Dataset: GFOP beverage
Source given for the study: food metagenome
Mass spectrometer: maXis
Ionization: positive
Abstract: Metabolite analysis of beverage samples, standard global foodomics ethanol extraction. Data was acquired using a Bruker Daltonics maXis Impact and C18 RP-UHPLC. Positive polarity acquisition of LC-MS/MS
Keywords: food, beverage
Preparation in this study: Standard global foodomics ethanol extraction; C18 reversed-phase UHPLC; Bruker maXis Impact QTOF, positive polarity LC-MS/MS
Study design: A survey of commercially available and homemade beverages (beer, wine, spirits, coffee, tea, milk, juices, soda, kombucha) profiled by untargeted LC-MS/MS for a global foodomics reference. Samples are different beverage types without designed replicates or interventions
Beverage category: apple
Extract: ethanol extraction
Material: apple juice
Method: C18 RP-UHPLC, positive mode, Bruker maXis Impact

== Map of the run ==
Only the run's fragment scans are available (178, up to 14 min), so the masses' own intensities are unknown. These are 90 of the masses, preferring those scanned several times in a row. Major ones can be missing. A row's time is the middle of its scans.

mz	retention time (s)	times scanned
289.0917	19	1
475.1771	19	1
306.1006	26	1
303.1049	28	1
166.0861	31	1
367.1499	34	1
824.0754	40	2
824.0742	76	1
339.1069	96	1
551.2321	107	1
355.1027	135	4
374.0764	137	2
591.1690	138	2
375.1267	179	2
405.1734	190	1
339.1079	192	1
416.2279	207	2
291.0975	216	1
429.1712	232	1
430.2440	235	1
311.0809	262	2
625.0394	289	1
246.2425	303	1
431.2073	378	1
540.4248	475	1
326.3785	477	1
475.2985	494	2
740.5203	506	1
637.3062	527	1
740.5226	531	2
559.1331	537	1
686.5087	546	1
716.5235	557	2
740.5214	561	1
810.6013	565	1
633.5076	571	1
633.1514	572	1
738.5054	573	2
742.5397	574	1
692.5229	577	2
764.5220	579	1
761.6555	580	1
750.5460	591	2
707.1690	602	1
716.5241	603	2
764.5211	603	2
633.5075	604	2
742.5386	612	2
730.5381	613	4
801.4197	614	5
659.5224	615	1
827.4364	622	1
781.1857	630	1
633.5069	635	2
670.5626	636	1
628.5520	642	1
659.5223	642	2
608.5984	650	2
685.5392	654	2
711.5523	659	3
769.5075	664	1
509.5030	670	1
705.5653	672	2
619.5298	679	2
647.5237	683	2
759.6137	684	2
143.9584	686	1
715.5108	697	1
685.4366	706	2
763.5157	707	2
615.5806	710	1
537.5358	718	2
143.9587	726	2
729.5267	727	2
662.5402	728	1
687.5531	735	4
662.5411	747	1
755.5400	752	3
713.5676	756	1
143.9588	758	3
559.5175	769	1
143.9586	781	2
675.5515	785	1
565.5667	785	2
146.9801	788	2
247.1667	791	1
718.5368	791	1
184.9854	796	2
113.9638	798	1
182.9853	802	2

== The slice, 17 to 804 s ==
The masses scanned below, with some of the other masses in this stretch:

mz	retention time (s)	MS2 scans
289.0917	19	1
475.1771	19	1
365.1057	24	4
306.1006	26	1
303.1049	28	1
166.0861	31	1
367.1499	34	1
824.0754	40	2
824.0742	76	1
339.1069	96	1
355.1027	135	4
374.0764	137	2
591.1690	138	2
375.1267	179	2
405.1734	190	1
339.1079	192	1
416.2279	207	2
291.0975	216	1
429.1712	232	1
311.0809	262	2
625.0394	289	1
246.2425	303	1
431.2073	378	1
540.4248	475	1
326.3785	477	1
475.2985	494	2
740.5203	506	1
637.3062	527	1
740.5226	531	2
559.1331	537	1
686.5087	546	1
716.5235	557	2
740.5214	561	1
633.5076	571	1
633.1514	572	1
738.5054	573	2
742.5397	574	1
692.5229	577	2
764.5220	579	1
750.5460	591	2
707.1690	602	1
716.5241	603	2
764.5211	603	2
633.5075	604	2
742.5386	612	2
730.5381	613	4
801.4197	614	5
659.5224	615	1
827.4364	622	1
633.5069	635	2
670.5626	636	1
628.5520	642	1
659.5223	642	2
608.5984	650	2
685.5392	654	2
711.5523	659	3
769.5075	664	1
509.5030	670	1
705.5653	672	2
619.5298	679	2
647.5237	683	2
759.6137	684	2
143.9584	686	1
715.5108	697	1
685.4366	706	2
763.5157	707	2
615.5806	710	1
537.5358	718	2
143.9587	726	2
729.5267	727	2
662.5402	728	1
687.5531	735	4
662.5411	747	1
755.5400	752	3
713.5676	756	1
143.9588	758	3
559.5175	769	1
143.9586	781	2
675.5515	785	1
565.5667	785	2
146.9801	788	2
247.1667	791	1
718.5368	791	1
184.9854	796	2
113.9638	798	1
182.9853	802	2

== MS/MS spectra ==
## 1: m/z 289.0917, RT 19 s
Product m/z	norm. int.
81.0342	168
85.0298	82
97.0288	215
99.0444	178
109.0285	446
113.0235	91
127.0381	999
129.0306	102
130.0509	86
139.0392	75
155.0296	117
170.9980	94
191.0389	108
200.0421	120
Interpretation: Composition C12H17O8+; not identified further.
Peak formulas, by exact mass:
81.0342: C5H5O+
97.0288: C5H5O2+ loss of C7H12O6
99.0444: C5H7O2+ loss of C7H10O6
109.0285: C6H5O2+ loss of C6H12O6
113.0235: C5H5O3+ loss of C7H12O5
127.0381: C6H7O3+ loss of C6H10O5
139.0392: C7H7O3+ loss of C5H10O5

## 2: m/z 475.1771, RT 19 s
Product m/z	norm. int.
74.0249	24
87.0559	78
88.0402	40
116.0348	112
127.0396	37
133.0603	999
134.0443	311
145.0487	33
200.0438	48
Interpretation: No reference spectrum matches. No confident formula. Low-mass fragments fit 116.0348 C4H6NO3+, 87.0559 C3H7N2O+.

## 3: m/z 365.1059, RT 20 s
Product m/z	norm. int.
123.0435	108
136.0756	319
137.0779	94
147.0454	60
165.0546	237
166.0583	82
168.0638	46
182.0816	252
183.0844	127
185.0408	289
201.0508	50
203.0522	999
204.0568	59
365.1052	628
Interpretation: Composition C12H22NaO11+; not identified further.
Peak formulas, by exact mass:
123.0435: C7H7O2+
165.0546: C9H9O3+
185.0408: C6H10NaO5+ loss of C6H12O6
203.0522: C6H12NaO6+ loss of C6H10O5
365.1052: precursor

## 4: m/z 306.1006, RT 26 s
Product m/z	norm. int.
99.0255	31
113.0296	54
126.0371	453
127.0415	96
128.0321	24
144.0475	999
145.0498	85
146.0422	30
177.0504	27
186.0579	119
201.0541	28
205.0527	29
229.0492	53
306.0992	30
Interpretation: Ion C12H20NO6S+, likely [M+H]+ of C12H19NO6S; structure open.
Peak formulas, by exact mass:
126.0371: C6H8NS+ loss of C6H12O6
144.0475: C6H10NOS+ loss of C6H10O5
186.0579: C8H12NO2S+ loss of C4H8O4
306.0992: precursor
Structure candidates for C12H19NO6S [M+H]+, most likely first:
Cc1ncsc1CCOC1OC(CO)C(O)C(O)C1O (in silico): 0.20
other: 0.80

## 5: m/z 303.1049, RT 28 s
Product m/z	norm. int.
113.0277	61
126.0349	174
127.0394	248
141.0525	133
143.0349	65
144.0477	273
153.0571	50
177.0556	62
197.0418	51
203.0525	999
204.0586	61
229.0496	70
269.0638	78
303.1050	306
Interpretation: Ion formula probably C11H20NaO8+.
Peak formulas, by exact mass:
127.0394: C6H7O3+
141.0525: C5H10NaO3+ loss of C6H10O5
143.0349: C6H7O4+
177.0556: C10H9O3+
197.0418: C7H10NaO5+ loss of C4H10O3
203.0525: C6H12NaO6+ loss of C5H8O2
303.1050: precursor

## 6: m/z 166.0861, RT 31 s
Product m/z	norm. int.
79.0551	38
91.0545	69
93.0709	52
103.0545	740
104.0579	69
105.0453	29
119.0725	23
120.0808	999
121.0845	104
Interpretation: [M+H]+ of Phenylalanine (C9H11NO2); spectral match. NC(Cc1ccccc1)C(=O)O.
Peak formulas, by exact mass:
79.0551: C6H7+ from *c1ccccc1
91.0545: C7H7+ benzyl/tropylium
93.0709: C7H9+ from *Cc1ccccc1
103.0545: C8H7+ loss of CH5NO2
120.0808: C8H10N+ phenylalanine immonium

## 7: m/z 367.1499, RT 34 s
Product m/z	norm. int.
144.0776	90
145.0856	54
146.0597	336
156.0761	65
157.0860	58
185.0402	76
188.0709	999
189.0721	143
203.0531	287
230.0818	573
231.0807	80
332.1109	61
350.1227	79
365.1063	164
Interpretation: Ion C17H23N2O7+, likely [M+H]+ of C17H22N2O7; structure open.
Peak formulas, by exact mass:
145.0856: C7H13O3+
146.0597: C9H8NO+
157.0860: C8H13O3+
185.0402: C3H9N2O7+ loss of C14H14
188.0709: C11H10NO2+ loss of C6H13NO5
230.0818: C13H12NO3+ loss of C4H11NO4
332.1109: C17H18NO6+ loss of H2O + NH3
350.1227: C17H20NO7+ loss of NH3
Structure candidates for C17H22N2O7 [M+H]+, most likely first:
Tryptophan 2-C-mannoside, NC(Cc1c(C2OC(CO)C(O)C(O)C2O)[nH]c2ccccc12)C(=O)O: 0.29
1-beta-D-Glucopyranosyl-L-tryptophan, NC(Cc1cn(C2OC(CO)C(O)C(O)C2O)c2ccccc12)C(=O)O: 0.09
NC(Cc1c[nH]c2ccccc12)C(=O)OC1C(O)OC(CO)C(O)C1O: 0.04
other: 0.58

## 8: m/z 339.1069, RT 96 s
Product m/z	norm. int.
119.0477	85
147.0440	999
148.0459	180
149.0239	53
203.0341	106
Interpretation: [M+H]+ of C16H18O8; a weak lead is 4-P-Coumaroylquinic acid, O=C(C=Cc1ccc(O)cc1)OC1C(O)CC(O)(C(=O)O)CC1O or something close to it.
Peak formulas, by exact mass:
147.0440: C9H7O2+ loss of C7H12O6
149.0239: C8H5O3+ loss of C8H14O5
203.0341: C11H7O4+ loss of C5H12O4

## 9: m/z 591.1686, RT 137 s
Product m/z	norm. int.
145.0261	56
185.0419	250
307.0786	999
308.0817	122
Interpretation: Composition C26H32NaO14+; not identified further.
Peak formulas, by exact mass:
145.0261: C7H6NaO2+
185.0419: C6H10NaO5+
307.0786: C13H16NaO7+

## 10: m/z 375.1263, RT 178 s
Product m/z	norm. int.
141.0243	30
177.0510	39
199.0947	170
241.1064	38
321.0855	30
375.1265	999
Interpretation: Composition C14H24NaO10+; not identified further.
Peak formulas, by exact mass:
177.0510: C8H10NaO3+ loss of C6H14O7
199.0947: C8H16NaO4+ loss of C6H8O6
375.1265: precursor

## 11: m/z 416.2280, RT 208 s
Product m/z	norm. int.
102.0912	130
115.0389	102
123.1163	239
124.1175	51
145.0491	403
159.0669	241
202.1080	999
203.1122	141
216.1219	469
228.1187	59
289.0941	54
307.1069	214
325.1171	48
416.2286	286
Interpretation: Ion C20H34NO8+, likely [M+H]+ of C20H33NO8; structure open.
Peak formulas, by exact mass:
102.0912: C5H12NO+
115.0389: C5H7O3+
123.1163: C9H15+
145.0491: C6H9O4+
159.0669: C10H9NO+•
202.1080: C9H16NO4+
216.1219: C10H18NO4+
416.2286: precursor
Structure candidates for C20H33NO8 [M+H]+, most likely first:
COC(=O)CCC(=O)OC1CC(C)(C)N(CCOC(=O)CCC(=O)O)C(C)(C)C1 (in silico): 0.21
other: 0.79

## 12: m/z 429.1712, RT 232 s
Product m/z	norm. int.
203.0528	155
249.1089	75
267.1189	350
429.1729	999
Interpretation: Ion C18H30NaO10+, likely [M+Na]+ of C18H30O10; structure open.
Peak formulas, by exact mass:
203.0528: C6H12NaO6+
249.1089: C12H18NaO4+ loss of C6H12O6
267.1189: C12H20NaO5+ loss of C6H10O5
429.1729: precursor
Structure candidates for C18H30O10 [M+Na]+, most likely first:
CC(CC=CCC(C)C(CC(=O)O)OC1OC(CO)C(O)C(O)C1O)C(=O)O: 0.10
other: 0.90

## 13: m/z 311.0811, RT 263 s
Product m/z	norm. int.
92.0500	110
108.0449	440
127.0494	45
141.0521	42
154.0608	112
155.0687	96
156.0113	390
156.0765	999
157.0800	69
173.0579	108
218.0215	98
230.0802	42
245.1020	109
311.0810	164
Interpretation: [M+H]+ of C12H14N4O4S, probably Sulfadimethoxine, COc1cc(NS(=O)(=O)c2ccc(N)cc2)nc(OC)n1. Class: Benzene and substituted derivatives.
Peak formulas, by exact mass:
92.0500: C6H6N+ from *c1ccc(N)cc1
108.0449: C6H6NO+
127.0494: C5H7N2O2+ loss of C7H8N2O2S
154.0608: C6H8N3O2+ from *Nc1cc(OC)nc(OC)n1
156.0113: C6H6NO2S+ from *S(=O)(=O)c1ccc(N)cc1
156.0765: C6H10N3O2+ from *Nc1cc(OC)nc(OC)n1
173.0579: C9H7N3O+•
218.0215: C6H8N3O4S+ from *S(=O)(=O)Nc1cc(OC)nc(OC)n1
245.1020: C12H13N4O2+ loss of H2O2S
311.0810: precursor
Structure candidates for C12H14N4O4S [M+H]+, most likely first:
Sulfadimethoxine, COc1cc(NS(=O)(=O)c2ccc(N)cc2)nc(OC)n1: 0.79
sulphamoprine, COc1cc(OC)nc(NS(=O)(=O)c2ccc(N)cc2)n1: 0.09
Sulfadoxine, COc1ncnc(NS(=O)(=O)c2ccc(N)cc2)c1OC: 0.05
other: 0.07

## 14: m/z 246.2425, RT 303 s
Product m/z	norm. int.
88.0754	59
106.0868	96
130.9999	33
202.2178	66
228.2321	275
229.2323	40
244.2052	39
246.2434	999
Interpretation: Composition C14H32NO2+; not identified further.
Peak formulas, by exact mass:
202.2178: C12H28NO+ loss of C2H4O
228.2321: C14H30NO+ loss of H2O
246.2434: precursor

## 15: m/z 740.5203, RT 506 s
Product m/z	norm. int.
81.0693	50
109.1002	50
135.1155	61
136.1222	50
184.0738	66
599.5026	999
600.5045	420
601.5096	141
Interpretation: Composition C41H75NO8P+; not identified further. Class: Glycerophospholipids.
Peak formulas, by exact mass:
81.0693: C6H9+
109.1002: C8H13+
184.0738: C5H15NO4P+
599.5026: C39H67O4+ loss of C2H8NO4P

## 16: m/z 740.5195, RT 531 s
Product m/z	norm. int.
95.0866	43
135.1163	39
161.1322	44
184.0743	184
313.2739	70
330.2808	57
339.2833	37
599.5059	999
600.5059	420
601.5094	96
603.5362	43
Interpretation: Composition C41H75NO8P+; not identified further. Class: Glycerophospholipids.
Peak formulas, by exact mass:
95.0866: C7H11+
161.1322: C12H17+
184.0743: C5H15NO4P+
313.2739: C19H37O3+
330.2808: C22H36NO+
599.5059: C39H67O4+ loss of C2H8NO4P
603.5362: C39H71O4+ loss of C2H4NO4P

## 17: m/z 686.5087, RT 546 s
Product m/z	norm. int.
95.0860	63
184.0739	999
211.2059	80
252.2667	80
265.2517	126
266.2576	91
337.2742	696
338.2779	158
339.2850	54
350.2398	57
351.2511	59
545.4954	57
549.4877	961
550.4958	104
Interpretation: Composition C38H73NO7P+; not identified further. Class: Glycerophospholipids.
Peak formulas, by exact mass:
95.0860: C7H11+
184.0739: C5H15NO4P+
211.2059: C14H27O+
265.2517: C18H33O+
337.2742: C21H37O3+
351.2511: C21H35O4+
545.4954: C36H65O3+ loss of C2H8NO4P
549.4877: C35H65O4+ loss of C3H8NO3P
550.4958: C31H69NO4P+ loss of C7H4O3

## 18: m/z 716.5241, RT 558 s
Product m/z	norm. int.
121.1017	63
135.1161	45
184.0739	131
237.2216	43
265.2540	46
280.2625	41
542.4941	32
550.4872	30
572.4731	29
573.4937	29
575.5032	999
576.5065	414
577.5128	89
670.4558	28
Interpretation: Ion formula probably C39H75NO8P+. This scan alone may not settle the call.
Peak formulas, by exact mass:
121.1017: C9H13+
135.1161: C10H15+
184.0739: C5H15NO4P+
237.2216: C16H29O+
265.2540: C18H33O+
280.2625: C18H34NO+
575.5032: C37H67O4+ loss of C2H8NO4P

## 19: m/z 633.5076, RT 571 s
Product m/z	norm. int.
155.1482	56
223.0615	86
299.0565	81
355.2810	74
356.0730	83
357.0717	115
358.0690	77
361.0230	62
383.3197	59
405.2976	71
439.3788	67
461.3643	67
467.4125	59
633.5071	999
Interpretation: Ion formula probably C37H70NaO6+.

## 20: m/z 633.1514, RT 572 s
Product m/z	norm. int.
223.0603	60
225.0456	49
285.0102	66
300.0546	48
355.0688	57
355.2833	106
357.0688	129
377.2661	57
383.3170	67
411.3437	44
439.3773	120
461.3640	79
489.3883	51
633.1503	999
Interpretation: Likely siloxane background ion. This scan alone may not settle the call.

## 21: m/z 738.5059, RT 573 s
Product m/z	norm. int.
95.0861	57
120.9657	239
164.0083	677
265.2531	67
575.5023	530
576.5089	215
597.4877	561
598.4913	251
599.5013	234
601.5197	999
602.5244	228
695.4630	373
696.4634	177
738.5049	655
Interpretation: Ion C39H74NNaO8P+, likely [M+Na]+ of C39H74NO8P; structure open. Class: Glycerophospholipids.
Peak formulas, by exact mass:
95.0861: C7H11+
164.0083: C2H8NNaO4P+
265.2531: C18H33O+
599.5013: C37H68NaO4+ loss of C2H6NO4P
695.4630: C37H69NaO8P+ loss of C2H5N
738.5049: precursor

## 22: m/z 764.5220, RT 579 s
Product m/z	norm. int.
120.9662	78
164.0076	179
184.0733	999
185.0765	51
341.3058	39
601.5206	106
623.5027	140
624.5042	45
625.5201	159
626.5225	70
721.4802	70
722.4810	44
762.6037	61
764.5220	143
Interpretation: Ion formula probably C41H76NNaO8P+. Class: Glycerophospholipids. Another ion of the same compound would help confirm this.
Peak formulas, by exact mass:
164.0076: C2H8NNaO4P+
721.4802: C39H71NaO8P+ loss of C2H5N
764.5220: precursor

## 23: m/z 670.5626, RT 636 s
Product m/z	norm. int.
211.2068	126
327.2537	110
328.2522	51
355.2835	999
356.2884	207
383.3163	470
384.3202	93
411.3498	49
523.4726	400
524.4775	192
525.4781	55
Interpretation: Ion C39H76NO7+, likely [M+NH4]+ of C39H72O7; structure open. Class: Glycerolipids.
Peak formulas, by exact mass:
211.2068: C14H27O+
327.2537: C19H35O4+
355.2835: C21H39O4+
383.3163: C23H43O4+
411.3498: C25H47O4+
523.4726: C33H63O4+ loss of C6H13NO3

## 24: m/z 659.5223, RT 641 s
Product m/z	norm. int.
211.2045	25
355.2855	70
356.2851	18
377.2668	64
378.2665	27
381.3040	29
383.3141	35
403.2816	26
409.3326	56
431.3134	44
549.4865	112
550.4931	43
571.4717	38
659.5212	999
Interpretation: Ion formula probably C39H72NaO6+.
Peak formulas, by exact mass:
211.2045: C14H27O+
355.2855: C21H39O4+
403.2816: C23H40NaO4+
409.3326: C25H45O4+
431.3134: C25H44NaO4+
659.5212: precursor

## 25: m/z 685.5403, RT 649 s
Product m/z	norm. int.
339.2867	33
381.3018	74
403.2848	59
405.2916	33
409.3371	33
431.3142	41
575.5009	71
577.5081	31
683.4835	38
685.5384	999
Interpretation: Ion formula probably C43H73O6+.
Peak formulas, by exact mass:
381.3018: C23H41O4+
403.2848: C25H39O4+
431.3142: C27H43O4+
575.5009: C37H67O4+ loss of C6H6O2
685.5384: precursor
Structure candidates for C43H72O6 [M+H]+, most likely first:
CCCCCCCCC1OC1CCCCCCCC(=O)Oc1cc(C)cc(OC(=O)CCCCCCCC2OC2CCCCCCCC)c1: 0.09
CCCCCCCCC=CCCCCCCCC(=O)OC(COC(C)=O)COC(=O)C1C(C)=CCC2C1(C)CCC1C(C)(C)CCCC12C (in silico): 0.04
other: 0.87

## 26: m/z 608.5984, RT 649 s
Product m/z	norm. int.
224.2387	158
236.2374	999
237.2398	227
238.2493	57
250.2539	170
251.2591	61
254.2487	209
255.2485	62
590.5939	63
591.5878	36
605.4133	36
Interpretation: Tentatively the lipid Cer 39:1;O2 (C39H77NO3, [M+H]+).
Peak formulas, by exact mass:
224.2387: C15H30N+
236.2374: C16H30N+
250.2539: C17H32N+
254.2487: C16H32NO+

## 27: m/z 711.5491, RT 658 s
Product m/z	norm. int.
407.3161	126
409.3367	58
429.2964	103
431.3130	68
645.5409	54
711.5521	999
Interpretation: Ion formula probably C43H76NaO6+.
Peak formulas, by exact mass:
429.2964: C25H42NaO4+
711.5521: precursor

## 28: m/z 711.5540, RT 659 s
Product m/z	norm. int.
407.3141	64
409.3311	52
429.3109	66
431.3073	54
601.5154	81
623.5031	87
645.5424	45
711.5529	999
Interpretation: Ion formula probably C43H76NaO6+.

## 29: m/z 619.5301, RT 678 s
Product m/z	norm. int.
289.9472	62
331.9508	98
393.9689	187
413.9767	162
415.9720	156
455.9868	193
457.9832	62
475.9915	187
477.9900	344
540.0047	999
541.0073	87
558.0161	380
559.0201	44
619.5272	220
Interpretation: Ion formula probably C39H71O5+. This scan alone may not settle the call. Some main peaks are unassigned, so the spectrum may be mixed.

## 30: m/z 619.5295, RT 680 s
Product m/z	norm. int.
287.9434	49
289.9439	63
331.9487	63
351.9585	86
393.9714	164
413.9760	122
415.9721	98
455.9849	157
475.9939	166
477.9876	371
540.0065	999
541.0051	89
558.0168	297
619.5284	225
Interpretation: Ion formula probably C39H71O5+. Some main peaks are unassigned, so the spectrum may be mixed.

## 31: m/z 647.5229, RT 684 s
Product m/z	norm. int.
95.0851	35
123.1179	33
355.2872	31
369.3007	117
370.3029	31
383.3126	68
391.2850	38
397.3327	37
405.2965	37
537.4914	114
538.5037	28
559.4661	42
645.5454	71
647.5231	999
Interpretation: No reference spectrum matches. No confident formula. Low-mass fragments fit 123.1179 C9H15+, 95.0851 C7H11+.

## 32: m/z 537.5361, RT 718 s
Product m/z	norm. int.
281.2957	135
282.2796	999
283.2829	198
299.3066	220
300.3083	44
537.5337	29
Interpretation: [M+H]+ of C34H68N2O2; a weak lead is N-[2-(hexadecanoylamino)ethyl]hexadecanamide, CCCCCCCCCCCCCCCC(=O)NCCNC(=O)CCCCCCCCCCCCCCC or something close to it. Class: Fatty Acyls.
Peak formulas, by exact mass:
281.2957: C18H37N2+
282.2796: C18H36NO+
299.3066: C18H39N2O+
537.5337: precursor

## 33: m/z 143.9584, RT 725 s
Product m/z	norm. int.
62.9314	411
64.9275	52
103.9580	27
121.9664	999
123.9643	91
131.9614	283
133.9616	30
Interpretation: Likely inorganic or metal-containing ion.

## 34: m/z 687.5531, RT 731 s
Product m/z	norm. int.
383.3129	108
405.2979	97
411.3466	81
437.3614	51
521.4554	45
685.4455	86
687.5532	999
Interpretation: Ion formula probably C41H76NaO6+.

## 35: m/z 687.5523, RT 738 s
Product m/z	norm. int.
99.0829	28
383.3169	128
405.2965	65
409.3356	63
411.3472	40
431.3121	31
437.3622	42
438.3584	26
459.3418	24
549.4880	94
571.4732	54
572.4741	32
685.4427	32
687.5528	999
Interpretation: Ion C41H76NaO6+, likely [M+Na]+ of C41H76O6; structure open. Class: Glycerolipids. This scan alone may not settle the call.
Peak formulas, by exact mass:
383.3169: C23H43O4+
405.2965: C23H42NaO4+
431.3121: C25H44NaO4+
459.3418: C27H48NaO4+
571.4732: C35H64NaO4+ loss of C6H12O2
687.5528: precursor

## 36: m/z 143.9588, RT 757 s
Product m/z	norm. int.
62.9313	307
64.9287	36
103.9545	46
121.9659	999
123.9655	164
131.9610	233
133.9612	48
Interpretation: Likely inorganic or metal-containing ion.

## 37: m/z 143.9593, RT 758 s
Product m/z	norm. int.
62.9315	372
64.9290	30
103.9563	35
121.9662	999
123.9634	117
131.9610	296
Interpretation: Likely inorganic or metal-containing ion.

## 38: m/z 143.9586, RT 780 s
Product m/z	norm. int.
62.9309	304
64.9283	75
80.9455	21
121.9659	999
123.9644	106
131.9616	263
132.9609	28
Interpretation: Likely inorganic or metal-containing ion.

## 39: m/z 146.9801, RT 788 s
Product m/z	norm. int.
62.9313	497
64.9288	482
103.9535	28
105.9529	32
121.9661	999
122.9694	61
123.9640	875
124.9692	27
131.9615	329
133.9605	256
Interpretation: Likely inorganic or metal-containing ion.

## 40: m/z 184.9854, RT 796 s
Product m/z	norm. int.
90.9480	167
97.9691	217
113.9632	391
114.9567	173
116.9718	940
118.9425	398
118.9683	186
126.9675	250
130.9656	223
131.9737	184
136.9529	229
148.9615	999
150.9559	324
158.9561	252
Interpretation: Likely inorganic or metal-containing ion.

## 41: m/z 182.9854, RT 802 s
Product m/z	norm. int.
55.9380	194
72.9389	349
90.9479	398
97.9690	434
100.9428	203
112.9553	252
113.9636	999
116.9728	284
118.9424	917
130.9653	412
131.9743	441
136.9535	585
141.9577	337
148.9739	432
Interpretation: Likely inorganic or metal-containing ion.

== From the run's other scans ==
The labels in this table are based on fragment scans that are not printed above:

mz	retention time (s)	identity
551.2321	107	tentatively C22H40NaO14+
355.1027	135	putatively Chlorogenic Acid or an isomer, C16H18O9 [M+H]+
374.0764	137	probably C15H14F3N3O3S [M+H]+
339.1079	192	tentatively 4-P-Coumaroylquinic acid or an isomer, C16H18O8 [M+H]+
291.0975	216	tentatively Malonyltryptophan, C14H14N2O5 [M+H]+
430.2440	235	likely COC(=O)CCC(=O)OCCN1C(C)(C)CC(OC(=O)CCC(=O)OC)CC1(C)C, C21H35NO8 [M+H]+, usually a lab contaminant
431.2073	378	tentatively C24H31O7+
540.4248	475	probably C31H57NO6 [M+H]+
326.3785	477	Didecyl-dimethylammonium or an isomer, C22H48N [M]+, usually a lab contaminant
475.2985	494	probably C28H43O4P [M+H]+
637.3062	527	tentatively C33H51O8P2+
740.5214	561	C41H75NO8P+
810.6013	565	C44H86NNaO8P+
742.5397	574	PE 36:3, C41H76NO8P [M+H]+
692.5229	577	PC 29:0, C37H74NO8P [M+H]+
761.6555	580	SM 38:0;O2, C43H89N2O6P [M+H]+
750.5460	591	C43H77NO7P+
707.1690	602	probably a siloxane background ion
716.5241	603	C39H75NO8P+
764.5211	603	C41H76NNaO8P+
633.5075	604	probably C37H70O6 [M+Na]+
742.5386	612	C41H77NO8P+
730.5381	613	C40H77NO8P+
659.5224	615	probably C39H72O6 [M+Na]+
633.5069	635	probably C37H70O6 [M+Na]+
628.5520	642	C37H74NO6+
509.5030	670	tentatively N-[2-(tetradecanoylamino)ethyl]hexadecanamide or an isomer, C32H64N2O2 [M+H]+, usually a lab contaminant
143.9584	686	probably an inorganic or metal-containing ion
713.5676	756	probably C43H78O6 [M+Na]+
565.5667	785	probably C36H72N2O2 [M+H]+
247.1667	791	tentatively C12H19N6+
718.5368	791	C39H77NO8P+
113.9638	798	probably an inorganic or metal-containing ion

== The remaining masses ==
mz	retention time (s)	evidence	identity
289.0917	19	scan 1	C12H17O8+
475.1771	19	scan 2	unknown
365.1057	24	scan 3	C12H22NaO11+
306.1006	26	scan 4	probably C12H19NO6S [M+H]+
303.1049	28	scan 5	tentatively C11H20NaO8+
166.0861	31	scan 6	putatively Phenylalanine, C9H11NO2 [M+H]+
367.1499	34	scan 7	probably C17H22N2O7 [M+H]+
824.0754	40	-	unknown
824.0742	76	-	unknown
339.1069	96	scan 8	tentatively 4-P-Coumaroylquinic acid or an isomer, C16H18O8 [M+H]+
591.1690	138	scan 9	C26H32NaO14+
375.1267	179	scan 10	C14H24NaO10+
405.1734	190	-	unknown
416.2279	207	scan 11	probably C20H33NO8 [M+H]+
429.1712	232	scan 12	probably C18H30O10 [M+Na]+
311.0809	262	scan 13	likely Sulfadimethoxine, C12H14N4O4S [M+H]+, often an added standard
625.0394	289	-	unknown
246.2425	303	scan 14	C14H32NO2+
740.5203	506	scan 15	C41H75NO8P+
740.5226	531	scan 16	C41H75NO8P+
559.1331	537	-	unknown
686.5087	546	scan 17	C38H73NO7P+
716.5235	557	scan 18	tentatively C39H75NO8P+
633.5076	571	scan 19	tentatively C37H70NaO6+
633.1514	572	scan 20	probably a siloxane background ion
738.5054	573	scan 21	probably C39H74NO8P [M+Na]+
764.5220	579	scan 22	tentatively C41H76NNaO8P+
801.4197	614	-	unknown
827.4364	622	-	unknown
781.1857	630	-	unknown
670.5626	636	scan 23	probably C39H72O7 [M+NH4]+
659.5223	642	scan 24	tentatively C39H72NaO6+
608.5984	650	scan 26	tentatively Cer 39:1;O2, C39H77NO3 [M+H]+
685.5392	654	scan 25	tentatively C43H73O6+
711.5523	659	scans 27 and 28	tentatively C43H76NaO6+
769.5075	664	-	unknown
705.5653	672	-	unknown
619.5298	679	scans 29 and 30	tentatively C39H71O5+ (the spectrum may be mixed)
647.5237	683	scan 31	unknown
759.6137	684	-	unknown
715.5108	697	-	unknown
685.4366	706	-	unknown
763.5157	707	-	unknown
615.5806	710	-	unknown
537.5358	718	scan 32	tentatively N-[2-(hexadecanoylamino)ethyl]hexadecanamide or an isomer, C34H68N2O2 [M+H]+, usually a lab contaminant
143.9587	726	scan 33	probably an inorganic or metal-containing ion
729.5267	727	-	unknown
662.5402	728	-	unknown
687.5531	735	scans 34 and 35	probably C41H76O6 [M+Na]+
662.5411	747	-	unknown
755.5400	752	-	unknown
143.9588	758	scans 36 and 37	probably an inorganic or metal-containing ion
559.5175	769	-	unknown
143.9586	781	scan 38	probably an inorganic or metal-containing ion
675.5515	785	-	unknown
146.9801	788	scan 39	probably an inorganic or metal-containing ion
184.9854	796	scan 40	probably an inorganic or metal-containing ion
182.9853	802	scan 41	probably an inorganic or metal-containing ion